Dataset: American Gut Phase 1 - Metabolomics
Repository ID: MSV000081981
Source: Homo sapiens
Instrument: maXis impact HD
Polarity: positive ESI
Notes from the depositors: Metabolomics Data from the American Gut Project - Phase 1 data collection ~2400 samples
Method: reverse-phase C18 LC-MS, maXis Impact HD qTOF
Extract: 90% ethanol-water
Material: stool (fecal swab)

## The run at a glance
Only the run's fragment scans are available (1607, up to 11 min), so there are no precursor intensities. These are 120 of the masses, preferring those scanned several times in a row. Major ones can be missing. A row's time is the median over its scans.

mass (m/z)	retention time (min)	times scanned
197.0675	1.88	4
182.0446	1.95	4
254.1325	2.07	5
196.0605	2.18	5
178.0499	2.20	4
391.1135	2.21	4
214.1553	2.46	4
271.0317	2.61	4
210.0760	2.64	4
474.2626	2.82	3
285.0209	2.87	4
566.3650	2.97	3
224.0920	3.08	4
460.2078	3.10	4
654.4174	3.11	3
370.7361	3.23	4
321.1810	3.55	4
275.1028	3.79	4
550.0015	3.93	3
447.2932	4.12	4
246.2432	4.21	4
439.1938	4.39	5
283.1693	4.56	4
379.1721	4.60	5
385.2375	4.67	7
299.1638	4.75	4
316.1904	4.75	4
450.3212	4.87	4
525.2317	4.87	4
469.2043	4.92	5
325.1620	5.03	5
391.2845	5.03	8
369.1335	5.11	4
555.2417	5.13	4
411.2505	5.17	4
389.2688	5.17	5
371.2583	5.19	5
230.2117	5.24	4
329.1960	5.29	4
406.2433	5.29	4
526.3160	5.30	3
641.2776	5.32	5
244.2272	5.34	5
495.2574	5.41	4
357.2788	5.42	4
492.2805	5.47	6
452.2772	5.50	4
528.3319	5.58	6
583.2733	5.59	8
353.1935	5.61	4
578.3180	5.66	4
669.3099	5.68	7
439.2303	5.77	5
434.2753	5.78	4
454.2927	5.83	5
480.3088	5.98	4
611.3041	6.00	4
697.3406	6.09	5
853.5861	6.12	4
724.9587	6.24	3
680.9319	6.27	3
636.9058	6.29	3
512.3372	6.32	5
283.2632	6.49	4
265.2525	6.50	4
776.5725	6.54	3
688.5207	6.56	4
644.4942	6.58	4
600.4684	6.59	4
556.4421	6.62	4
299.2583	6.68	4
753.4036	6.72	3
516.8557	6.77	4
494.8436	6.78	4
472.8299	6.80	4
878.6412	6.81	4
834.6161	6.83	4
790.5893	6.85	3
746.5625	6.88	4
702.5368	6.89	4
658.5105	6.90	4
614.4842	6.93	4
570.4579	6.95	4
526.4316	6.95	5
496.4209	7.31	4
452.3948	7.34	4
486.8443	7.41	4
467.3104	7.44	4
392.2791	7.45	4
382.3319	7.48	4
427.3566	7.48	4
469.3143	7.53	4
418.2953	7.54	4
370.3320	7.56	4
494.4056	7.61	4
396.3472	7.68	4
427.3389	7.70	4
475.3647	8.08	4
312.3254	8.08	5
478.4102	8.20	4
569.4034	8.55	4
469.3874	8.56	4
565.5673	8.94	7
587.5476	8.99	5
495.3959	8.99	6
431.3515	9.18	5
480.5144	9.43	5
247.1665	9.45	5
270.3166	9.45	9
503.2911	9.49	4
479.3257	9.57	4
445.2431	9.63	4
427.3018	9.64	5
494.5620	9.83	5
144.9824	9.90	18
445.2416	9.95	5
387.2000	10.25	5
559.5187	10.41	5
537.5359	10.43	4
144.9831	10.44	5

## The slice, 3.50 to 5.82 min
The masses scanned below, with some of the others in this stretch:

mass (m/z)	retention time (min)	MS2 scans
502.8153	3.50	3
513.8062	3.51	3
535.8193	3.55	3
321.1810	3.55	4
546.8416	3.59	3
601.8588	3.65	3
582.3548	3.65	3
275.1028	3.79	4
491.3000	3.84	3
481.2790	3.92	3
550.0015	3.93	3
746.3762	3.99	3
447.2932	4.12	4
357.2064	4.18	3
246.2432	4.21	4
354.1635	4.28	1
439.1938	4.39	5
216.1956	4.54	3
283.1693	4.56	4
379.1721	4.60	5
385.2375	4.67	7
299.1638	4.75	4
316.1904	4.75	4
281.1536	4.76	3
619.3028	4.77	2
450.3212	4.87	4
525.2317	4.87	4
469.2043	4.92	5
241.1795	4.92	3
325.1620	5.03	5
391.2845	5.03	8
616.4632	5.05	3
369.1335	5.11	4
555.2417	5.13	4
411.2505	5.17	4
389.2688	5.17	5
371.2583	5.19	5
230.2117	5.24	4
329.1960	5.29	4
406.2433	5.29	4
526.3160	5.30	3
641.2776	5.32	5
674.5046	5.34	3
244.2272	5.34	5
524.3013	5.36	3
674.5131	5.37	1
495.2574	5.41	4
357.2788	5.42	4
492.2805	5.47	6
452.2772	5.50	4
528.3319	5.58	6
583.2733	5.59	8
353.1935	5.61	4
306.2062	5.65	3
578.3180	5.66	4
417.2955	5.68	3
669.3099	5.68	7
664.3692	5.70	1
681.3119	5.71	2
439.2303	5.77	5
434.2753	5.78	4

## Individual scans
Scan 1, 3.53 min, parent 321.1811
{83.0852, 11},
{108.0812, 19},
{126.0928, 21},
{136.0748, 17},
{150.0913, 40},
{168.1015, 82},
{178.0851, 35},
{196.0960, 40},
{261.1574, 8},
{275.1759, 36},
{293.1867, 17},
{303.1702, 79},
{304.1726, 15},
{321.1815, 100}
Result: C17H25N2O4+; most likely C17H24N2O4 as [M+H]+. No structure assigned. Confidence 0.90.
Peaks:
  321.1815: C17H25N2O4+ (precursor)
  303.1702: C17H23N2O3+
  293.1867: C16H25N2O3+
  275.1759: C16H23N2O2+
  196.0960: C10H14NO3+
  178.0851: C10H12NO2+
  168.1015: C9H14NO2+
  150.0913: C9H12NO+
  136.0748: C8H10NO+
  108.0812: C7H10N+
  83.0852: C6H11+

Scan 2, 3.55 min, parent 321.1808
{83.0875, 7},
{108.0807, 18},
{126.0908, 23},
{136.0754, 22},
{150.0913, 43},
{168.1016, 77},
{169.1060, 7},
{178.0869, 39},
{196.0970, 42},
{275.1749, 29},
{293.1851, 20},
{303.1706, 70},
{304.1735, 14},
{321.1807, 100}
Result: C17H25N2O4+; most likely C17H24N2O4 as [M+H]+. No structure assigned. Confidence 0.91.
Peaks:
  321.1807: C17H25N2O4+ (precursor)
  303.1706: C17H23N2O3+
  293.1851: C16H25N2O3+
  275.1749: C16H23N2O2+
  196.0970: C10H14NO3+
  178.0869: C10H12NO2+
  168.1016: C9H14NO2+
  150.0913: C9H12NO+
  136.0754: C8H10NO+
  126.0908: C7H12NO+
  108.0807: C7H10N+

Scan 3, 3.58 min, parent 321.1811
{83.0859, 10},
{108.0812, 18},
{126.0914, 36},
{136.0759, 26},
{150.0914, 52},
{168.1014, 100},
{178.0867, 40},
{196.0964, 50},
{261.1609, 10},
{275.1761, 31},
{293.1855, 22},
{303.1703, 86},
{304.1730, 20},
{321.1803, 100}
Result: C17H25N2O4+; most likely C17H24N2O4 as [M+H]+. No structure assigned. Confidence 0.91.
Peaks:
  321.1803: C17H25N2O4+ (precursor)
  303.1703: C17H23N2O3+
  293.1855: C16H25N2O3+
  275.1761: C16H23N2O2+
  261.1609: C15H21N2O2+
  196.0964: C10H14NO3+
  178.0867: C10H12NO2+
  168.1014: C9H14NO2+
  150.0914: C9H12NO+
  136.0759: C8H10NO+
  126.0914: C7H12NO+
  108.0812: C7H10N+
  83.0859: C6H11+

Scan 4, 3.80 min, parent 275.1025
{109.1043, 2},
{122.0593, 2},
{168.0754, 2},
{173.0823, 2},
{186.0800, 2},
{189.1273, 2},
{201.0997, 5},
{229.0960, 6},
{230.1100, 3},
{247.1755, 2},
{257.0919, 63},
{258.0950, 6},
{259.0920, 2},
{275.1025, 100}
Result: C14H15N2O4+; most likely C14H14N2O4 as [M+H]+. No structure assigned. Confidence 0.92.
Peaks:
  275.1025: C14H15N2O4+ (precursor)
  257.0919: C14H13N2O3+
  229.0960: C13H13N2O2+

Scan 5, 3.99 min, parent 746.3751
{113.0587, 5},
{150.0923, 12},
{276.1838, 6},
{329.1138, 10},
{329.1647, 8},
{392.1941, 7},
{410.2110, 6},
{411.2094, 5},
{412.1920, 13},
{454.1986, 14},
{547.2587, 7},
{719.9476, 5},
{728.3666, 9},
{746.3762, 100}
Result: C43H51F3N3O5+ fits the precursor's mass; [M+H]+ of C43H50F3N3O5. Structure not assigned.
Peaks:
  746.3762: C43H51F3N3O5+ (precursor)
  728.3666: C43H49F3N3O4+
  150.0923: C6H13FNO2+
  113.0587: C6H9O2+

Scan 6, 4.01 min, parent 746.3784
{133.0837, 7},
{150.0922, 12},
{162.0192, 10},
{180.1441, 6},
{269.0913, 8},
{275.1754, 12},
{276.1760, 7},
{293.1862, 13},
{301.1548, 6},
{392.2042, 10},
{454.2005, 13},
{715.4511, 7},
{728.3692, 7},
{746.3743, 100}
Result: Level 4: C38H48FN9O6 | [M+H]+.
Peaks:
  746.3743: C38H49FN9O6+ (precursor)
  728.3692: C38H47FN9O5+
  150.0922: C6H13FNO2+

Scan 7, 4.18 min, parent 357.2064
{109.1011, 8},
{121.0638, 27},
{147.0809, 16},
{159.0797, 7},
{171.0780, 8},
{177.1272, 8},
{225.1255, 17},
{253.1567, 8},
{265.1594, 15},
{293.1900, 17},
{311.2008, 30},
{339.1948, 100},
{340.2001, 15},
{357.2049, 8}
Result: C22H29O4+; most likely C22H28O4 as [M+H]+. No structure assigned. Confidence 0.97. Class: Steroids and steroid derivatives.
Peaks:
  357.2049: C22H29O4+ (precursor)
  339.1948: C22H27O3+
  311.2008: C21H27O2+
  293.1900: C21H25O+
  265.1594: C19H21O+
  253.1567: C18H21O+
  177.1272: C12H17O+
  159.0797: C11H11O+
  147.0809: C10H11O+
  121.0638: C8H9O+
  109.1011: C8H13+
Ranked candidates for C22H28O4 [M+H]+:
  CC(C(=O)O)C1CCC2C3CCC4=CC(=O)C=CC4(C)C3C(=O)CC12C 0.08
  CC1CC2C3CCC4=CC(=O)C=CC4(C)C3CCC2(C)C1C(=O)C(=O)O 0.05
  CC(C(=O)O)C1CCC2C3CCC4=CC(=O)C=CC4(C)C3CC(=O)C12C (in silico) 0.05
  CC1CC2C3CCC4=CC(=O)C=CC4(C)C34OC4CC2(C)C1C(=O)CO 0.04
  none of these 0.78

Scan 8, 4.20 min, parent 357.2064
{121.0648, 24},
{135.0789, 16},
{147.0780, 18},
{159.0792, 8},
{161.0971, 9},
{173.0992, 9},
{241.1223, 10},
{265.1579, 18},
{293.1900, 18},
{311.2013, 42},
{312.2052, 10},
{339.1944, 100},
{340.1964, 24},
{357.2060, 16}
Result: C22H29O4+; most likely C22H28O4 as [M+H]+. No structure assigned. Confidence 0.97. Class: Steroids and steroid derivatives.
Peaks:
  357.2060: C22H29O4+ (precursor)
  339.1944: C22H27O3+
  311.2013: C21H27O2+
  293.1900: C21H25O+
  265.1579: C19H21O+
  241.1223: C16H17O2+
  159.0792: C11H11O+
  121.0648: C8H9O+
Ranked candidates for C22H28O4 [M+H]+:
  CC(C(=O)O)C1CCC2C3CCC4=CC(=O)C=CC4(C)C3C(=O)CC12C 0.08
  CC1CC2C3CCC4=CC(=O)C=CC4(C)C3CCC2(C)C1C(=O)C(=O)O 0.05
  CC(C(=O)O)C1CCC2C3CCC4=CC(=O)C=CC4(C)C3CC(=O)C12C (in silico) 0.05
  CC1CC2C3CCC4=CC(=O)C=CC4(C)C34OC4CC2(C)C1C(=O)CO 0.04
  none of these 0.78

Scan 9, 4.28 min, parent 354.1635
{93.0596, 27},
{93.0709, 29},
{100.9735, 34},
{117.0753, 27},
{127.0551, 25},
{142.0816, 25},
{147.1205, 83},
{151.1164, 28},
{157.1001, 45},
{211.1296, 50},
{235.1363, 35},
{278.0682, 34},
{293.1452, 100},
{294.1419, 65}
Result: Losses from the precursor: C2H4O2 to 294.1419. By mass alone: 157.1001 C12H13+.

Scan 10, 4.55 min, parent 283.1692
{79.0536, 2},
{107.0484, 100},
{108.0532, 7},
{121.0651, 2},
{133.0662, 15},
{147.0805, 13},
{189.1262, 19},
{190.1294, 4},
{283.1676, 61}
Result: Composition C19H23O2+; not identified further. Confidence 1.00.
Peaks:
  283.1676: C19H23O2+ (precursor)
  189.1262: C13H17O+
  147.0805: C10H11O+
  107.0484: C7H7O+
Ranked candidates for C19H24O3 [M+H-H2O]+:
  Centrolobol, Oc1ccc(CCCCC(O)CCc2ccc(O)cc2)cc1 0.10
  none of these 0.90

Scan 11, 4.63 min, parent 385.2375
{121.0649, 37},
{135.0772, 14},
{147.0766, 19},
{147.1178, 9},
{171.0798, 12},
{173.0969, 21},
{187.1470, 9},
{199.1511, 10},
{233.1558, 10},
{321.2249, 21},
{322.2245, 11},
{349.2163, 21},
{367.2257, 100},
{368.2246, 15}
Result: Composition C24H33O4+; not identified further. Confidence 0.98.
Peaks:
  367.2257: C24H31O3+
  349.2163: C24H29O2+
  187.1470: C14H19+
  171.0798: C12H11O+
  121.0649: C8H9O+

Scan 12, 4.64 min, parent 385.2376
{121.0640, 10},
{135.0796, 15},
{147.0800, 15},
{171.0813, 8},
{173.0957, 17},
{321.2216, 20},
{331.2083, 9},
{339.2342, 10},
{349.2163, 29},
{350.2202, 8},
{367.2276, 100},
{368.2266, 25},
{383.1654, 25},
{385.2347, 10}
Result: C24H33O4+; most likely C24H32O4 as [M+H]+. No structure assigned. Confidence 0.94.
Peaks:
  385.2347: C24H33O4+ (precursor)
  367.2276: C24H31O3+
  349.2163: C24H29O2+
  321.2216: C23H29O+
  173.0957: C12H13O+
  147.0800: C10H11O+
  135.0796: C9H11O+
  121.0640: C8H9O+
Ranked candidates for C24H32O4 [M+H]+:
  CC(CCC(=O)O)C1CCC2C3CCC4=CC(=O)C=CC4(C)C3CC(=O)C12C 0.29
  CC12C=CC(=O)C=C1CCC1C2CCC2(C)C1C1CCC1C2(O)CCC(=O)O 0.07
  none of these 0.64

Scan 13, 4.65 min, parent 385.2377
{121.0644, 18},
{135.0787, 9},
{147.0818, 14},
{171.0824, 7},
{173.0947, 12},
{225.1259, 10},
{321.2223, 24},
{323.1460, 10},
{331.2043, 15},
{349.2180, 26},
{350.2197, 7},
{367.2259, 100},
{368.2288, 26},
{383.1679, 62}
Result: C24H33O4+; most likely C24H32O4 as [M+H]+. No structure assigned. Confidence 0.93.
Peaks:
  367.2259: C24H31O3+
  331.2043: C24H27O+
  321.2223: C23H29O+
  225.1259: C16H17O+
  173.0947: C12H13O+
  121.0644: C8H9O+
Ranked candidates for C24H32O4 [M+H]+:
  CC(CCC(=O)O)C1CCC2C3CCC4=CC(=O)C=CC4(C)C3CC(=O)C12C 0.29
  CC12C=CC(=O)C=C1CCC1C2CCC2(C)C1C1CCC1C2(O)CCC(=O)O 0.07
  none of these 0.64

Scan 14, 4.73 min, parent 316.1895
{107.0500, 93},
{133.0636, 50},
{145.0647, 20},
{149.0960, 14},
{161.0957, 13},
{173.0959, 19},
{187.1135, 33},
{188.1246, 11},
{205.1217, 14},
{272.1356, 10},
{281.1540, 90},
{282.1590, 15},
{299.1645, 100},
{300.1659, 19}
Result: C19H26NO3+; most likely C19H22O3 as [M+NH4]+. No structure assigned. Confidence 0.93.
Peaks:
  299.1645: C19H23O3+
  281.1540: C19H21O2+
  205.1217: C13H17O2+
  173.0959: C12H13O+
  161.0957: C11H13O+
  149.0960: C10H13O+
  145.0647: C10H9O+
  133.0636: C9H9O+
  107.0500: C7H7O+
Ranked candidates for C19H22O3 [M+NH4]+:
  1,7-bis(3-hydroxyphenyl)heptan-3-one, O=C(CCCCc1cccc(O)c1)CCc1cccc(O)c1 0.45
  1,7-bis(3-hydroxyphenyl)heptan-4-one, O=C(CCCc1cccc(O)c1)CCCc1cccc(O)c1 0.04
  none of these 0.51

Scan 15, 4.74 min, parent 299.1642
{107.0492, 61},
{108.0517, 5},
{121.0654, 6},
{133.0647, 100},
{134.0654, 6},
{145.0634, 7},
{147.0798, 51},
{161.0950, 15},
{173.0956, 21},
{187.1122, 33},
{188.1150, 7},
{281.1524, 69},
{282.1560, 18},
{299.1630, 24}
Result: Elutes with scan 14, and the two masses fit one molecule, C19H22O3, as [M+NH4]+ there and [M+H]+ here. So this ion is probably C19H23O3+.
Peaks:
  299.1630: C19H23O3+ (precursor)
  281.1524: C19H21O2+
  187.1122: C13H15O+
  173.0956: C12H13O+
  161.0950: C11H13O+
  147.0798: C10H11O+
  133.0647: C9H9O+
  121.0654: C8H9O+
  107.0492: C7H7O+

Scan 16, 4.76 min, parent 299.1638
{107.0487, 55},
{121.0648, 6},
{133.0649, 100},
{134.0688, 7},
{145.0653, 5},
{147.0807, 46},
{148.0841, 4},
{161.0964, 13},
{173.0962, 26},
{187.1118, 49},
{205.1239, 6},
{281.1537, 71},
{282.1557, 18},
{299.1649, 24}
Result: Elutes with scan 14, and the two masses fit one molecule, C19H22O3, as [M+NH4]+ there and [M+H]+ here. The ion is then C19H23O3+.
Peaks:
  299.1649: C19H23O3+ (precursor)
  281.1537: C19H21O2+
  187.1118: C13H15O+
  173.0962: C12H13O+
  161.0964: C11H13O+
  147.0807: C10H11O+
  145.0653: C10H9O+
  133.0649: C9H9O+
  121.0648: C8H9O+
  107.0487: C7H7O+

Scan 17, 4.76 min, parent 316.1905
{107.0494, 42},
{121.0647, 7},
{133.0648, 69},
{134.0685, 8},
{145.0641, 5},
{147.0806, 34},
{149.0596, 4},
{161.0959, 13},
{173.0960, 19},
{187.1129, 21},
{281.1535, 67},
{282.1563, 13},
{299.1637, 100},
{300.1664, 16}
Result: Composition C19H26NO3+; not identified further. Confidence 1.00.
Peaks:
  299.1637: C19H23O3+
  281.1535: C19H21O2+
  173.0960: C12H13O+
  161.0959: C11H13O+
  149.0596: C9H9O2+
  147.0806: C10H11O+
  145.0641: C10H9O+
  133.0648: C9H9O+
  121.0647: C8H9O+
  107.0494: C7H7O+

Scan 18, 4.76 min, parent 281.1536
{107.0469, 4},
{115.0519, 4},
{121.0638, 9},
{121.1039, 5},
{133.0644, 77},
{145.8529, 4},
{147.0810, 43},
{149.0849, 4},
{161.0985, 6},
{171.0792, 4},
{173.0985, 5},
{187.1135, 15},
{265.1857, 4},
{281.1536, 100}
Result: Elutes with scan 14, and together they fit one molecule, C19H22O3, as [M+NH4]+ there and [M+H-H2O]+ here. The ion is then C19H21O2+.
Peaks:
  281.1536: C19H21O2+ (precursor)
  171.0792: C12H11O+
  147.0810: C10H11O+
  133.0644: C9H9O+
  121.0638: C8H9O+

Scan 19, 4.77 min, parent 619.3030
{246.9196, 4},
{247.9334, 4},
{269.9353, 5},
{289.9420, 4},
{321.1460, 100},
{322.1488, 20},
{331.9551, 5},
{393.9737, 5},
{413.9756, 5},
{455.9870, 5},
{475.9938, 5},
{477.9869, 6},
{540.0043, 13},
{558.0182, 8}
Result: Comes out with scan 14, and the two masses fit one molecule, C19H22O3, as [M+NH4]+ there and [2M+Na]+ here. So this ion is probably C38H44NaO6+.

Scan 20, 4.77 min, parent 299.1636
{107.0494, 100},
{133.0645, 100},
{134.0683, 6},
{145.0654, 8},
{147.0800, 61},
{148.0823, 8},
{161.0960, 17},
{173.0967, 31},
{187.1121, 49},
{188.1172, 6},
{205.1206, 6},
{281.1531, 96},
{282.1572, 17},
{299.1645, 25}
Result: Appears at about the same time as scan 14, and the two masses fit one molecule, C19H22O3, as [M+NH4]+ there and [M+H]+ here. So this ion is probably C19H23O3+.
Peaks:
  299.1645: C19H23O3+ (precursor)
  281.1531: C19H21O2+
  187.1121: C13H15O+
  173.0967: C12H13O+
  161.0960: C11H13O+
  147.0800: C10H11O+
  145.0654: C10H9O+
  133.0645: C9H9O+
  107.0494: C7H7O+

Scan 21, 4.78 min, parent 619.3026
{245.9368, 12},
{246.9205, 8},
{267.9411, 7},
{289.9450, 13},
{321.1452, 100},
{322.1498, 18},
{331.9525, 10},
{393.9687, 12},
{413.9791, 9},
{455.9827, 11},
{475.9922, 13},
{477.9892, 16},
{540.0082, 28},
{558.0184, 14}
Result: Comes out with scan 14, and together they fit one molecule, C19H22O3, as [M+NH4]+ there and [2M+Na]+ here. That would make the ion C38H44NaO6+.

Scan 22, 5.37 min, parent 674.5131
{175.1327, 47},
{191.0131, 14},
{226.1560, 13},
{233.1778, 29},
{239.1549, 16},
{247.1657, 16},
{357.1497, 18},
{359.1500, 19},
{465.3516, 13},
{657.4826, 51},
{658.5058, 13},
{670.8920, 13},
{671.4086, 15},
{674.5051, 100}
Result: Losses from the precursor: NH3 to 657.4826. Ranked ion formulas (unconfirmed): C39H68N3O6+, score 0.08.

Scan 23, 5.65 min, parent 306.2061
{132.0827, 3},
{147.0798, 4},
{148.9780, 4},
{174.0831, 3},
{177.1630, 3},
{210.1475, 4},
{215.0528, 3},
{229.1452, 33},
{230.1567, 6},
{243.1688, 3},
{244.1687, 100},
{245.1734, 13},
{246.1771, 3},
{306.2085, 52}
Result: Ranked ion formulas (unconfirmed): C18H28NO3+, score 0.94. If right, neutral C18H27NO3, [M+H]+. Under C18H28NO3+: assigned product ions: 244.1687 C16H22NO+, 210.1475 C12H20NO2+.

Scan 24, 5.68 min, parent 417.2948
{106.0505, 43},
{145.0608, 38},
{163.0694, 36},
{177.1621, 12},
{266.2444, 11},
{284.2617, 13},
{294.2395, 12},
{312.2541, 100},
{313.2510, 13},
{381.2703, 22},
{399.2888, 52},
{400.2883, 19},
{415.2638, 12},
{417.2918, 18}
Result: Best ion formula, uncertain: C21H41N2O6+. A better scan would help confirm this.

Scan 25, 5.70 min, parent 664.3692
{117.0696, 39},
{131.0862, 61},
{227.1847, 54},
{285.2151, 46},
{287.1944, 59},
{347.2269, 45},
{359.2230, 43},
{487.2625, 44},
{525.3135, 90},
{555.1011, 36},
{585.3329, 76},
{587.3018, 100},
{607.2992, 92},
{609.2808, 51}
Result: By mass alone: 131.0862 C10H11+, 117.0696 C9H9+.

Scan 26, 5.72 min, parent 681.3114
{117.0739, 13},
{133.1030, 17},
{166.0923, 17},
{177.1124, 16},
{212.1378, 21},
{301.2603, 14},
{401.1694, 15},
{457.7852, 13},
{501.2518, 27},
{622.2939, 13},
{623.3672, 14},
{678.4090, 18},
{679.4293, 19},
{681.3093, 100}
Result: Best ion formula, uncertain: C32H50NaO14+. A better scan would help confirm this.

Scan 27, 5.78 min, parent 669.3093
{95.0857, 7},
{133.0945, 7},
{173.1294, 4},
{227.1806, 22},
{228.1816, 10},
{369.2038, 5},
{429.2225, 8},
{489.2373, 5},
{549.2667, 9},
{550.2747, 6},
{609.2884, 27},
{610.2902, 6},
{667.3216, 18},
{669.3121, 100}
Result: Best ion formula, uncertain: C31H50NaO14+. Confidence 0.71.
Peaks:
  669.3121: C31H50NaO14+ (precursor)
  429.2225: C23H34NaO6+
  369.2038: C21H30NaO4+
  95.0857: C7H11+

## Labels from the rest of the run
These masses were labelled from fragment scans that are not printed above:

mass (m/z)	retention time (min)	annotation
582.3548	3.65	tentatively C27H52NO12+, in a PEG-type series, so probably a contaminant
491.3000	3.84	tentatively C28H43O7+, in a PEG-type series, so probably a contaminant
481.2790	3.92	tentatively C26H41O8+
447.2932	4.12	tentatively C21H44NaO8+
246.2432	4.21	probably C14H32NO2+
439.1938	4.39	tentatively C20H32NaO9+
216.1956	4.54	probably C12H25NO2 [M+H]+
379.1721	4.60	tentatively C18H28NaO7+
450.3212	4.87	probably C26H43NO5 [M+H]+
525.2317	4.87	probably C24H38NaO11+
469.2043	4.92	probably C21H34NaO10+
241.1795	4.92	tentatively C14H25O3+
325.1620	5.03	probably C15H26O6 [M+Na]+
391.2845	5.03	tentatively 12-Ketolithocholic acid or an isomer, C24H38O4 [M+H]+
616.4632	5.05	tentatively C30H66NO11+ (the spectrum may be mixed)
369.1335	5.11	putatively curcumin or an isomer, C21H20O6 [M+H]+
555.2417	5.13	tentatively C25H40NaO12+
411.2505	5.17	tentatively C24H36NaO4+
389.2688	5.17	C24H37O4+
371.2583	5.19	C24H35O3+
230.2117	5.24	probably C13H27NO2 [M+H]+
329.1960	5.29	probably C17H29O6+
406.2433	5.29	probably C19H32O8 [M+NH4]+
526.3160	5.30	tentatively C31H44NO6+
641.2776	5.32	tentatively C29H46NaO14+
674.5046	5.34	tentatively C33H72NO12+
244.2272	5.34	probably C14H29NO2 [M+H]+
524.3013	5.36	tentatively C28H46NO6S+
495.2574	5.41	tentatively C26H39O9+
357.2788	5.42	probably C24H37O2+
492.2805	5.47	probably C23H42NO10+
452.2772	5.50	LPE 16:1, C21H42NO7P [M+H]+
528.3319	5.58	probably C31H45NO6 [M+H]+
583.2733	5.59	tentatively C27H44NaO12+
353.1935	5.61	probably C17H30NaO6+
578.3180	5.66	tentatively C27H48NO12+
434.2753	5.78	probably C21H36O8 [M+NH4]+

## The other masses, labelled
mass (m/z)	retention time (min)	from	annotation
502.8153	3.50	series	probably a PEG-type polymer or detergent, in a series 44.026 Da apart in neutral mass
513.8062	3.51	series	probably a PEG-type polymer or detergent, in a series 44.026 Da apart in neutral mass
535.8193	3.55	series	probably a PEG-type polymer or detergent, in a series 44.026 Da apart in neutral mass
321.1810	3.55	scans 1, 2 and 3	probably C17H24N2O4 [M+H]+
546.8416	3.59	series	probably a PEG-type polymer or detergent, in a series 44.026 Da apart in neutral mass
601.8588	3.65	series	probably a PEG-type polymer or detergent, in a series 44.026 Da apart in neutral mass
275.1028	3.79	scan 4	probably C14H14N2O4 [M+H]+
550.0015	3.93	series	probably a PEG-type polymer or detergent, in a series 44.026 Da apart in neutral mass
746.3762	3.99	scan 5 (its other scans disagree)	probably C43H50F3N3O5 [M+H]+
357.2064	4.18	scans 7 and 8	probably C22H28O4 [M+H]+
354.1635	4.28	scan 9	unlabelled
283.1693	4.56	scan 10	C19H23O2+
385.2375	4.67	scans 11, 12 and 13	probably C24H32O4 [M+H]+
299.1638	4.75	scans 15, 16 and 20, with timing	probably [M+H]+ of the molecule that gives 316.1904 (C19H22O3)
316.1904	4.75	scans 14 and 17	probably C19H22O3 [M+NH4]+
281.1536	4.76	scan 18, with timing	probably [M+H-H2O]+ of the molecule that gives 316.1904 (C19H22O3)
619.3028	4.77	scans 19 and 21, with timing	probably [2M+Na]+ of the molecule that gives 316.1904 (C19H22O3)
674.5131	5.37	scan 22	unlabelled
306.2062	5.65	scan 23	unlabelled
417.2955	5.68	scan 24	tentatively C21H41N2O6+
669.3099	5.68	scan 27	tentatively C31H50NaO14+
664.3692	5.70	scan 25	unlabelled
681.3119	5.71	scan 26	tentatively C32H50NaO14+
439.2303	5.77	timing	probably [M+Na]+ of the molecule that gives 434.2753 (C21H36O8)

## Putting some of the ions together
- At 4.75 min, 4 masses probably come from one molecule, C19H22O3: 316.1904 [M+NH4]+, 299.1638 [M+H]+, 281.1536 [M+H-H2O]+ and 619.3028 [2M+Na]+.
- At 5.78 min, 2 masses probably come from one molecule, C21H36O8: 434.2753 [M+NH4]+ and 439.2303 [M+Na]+.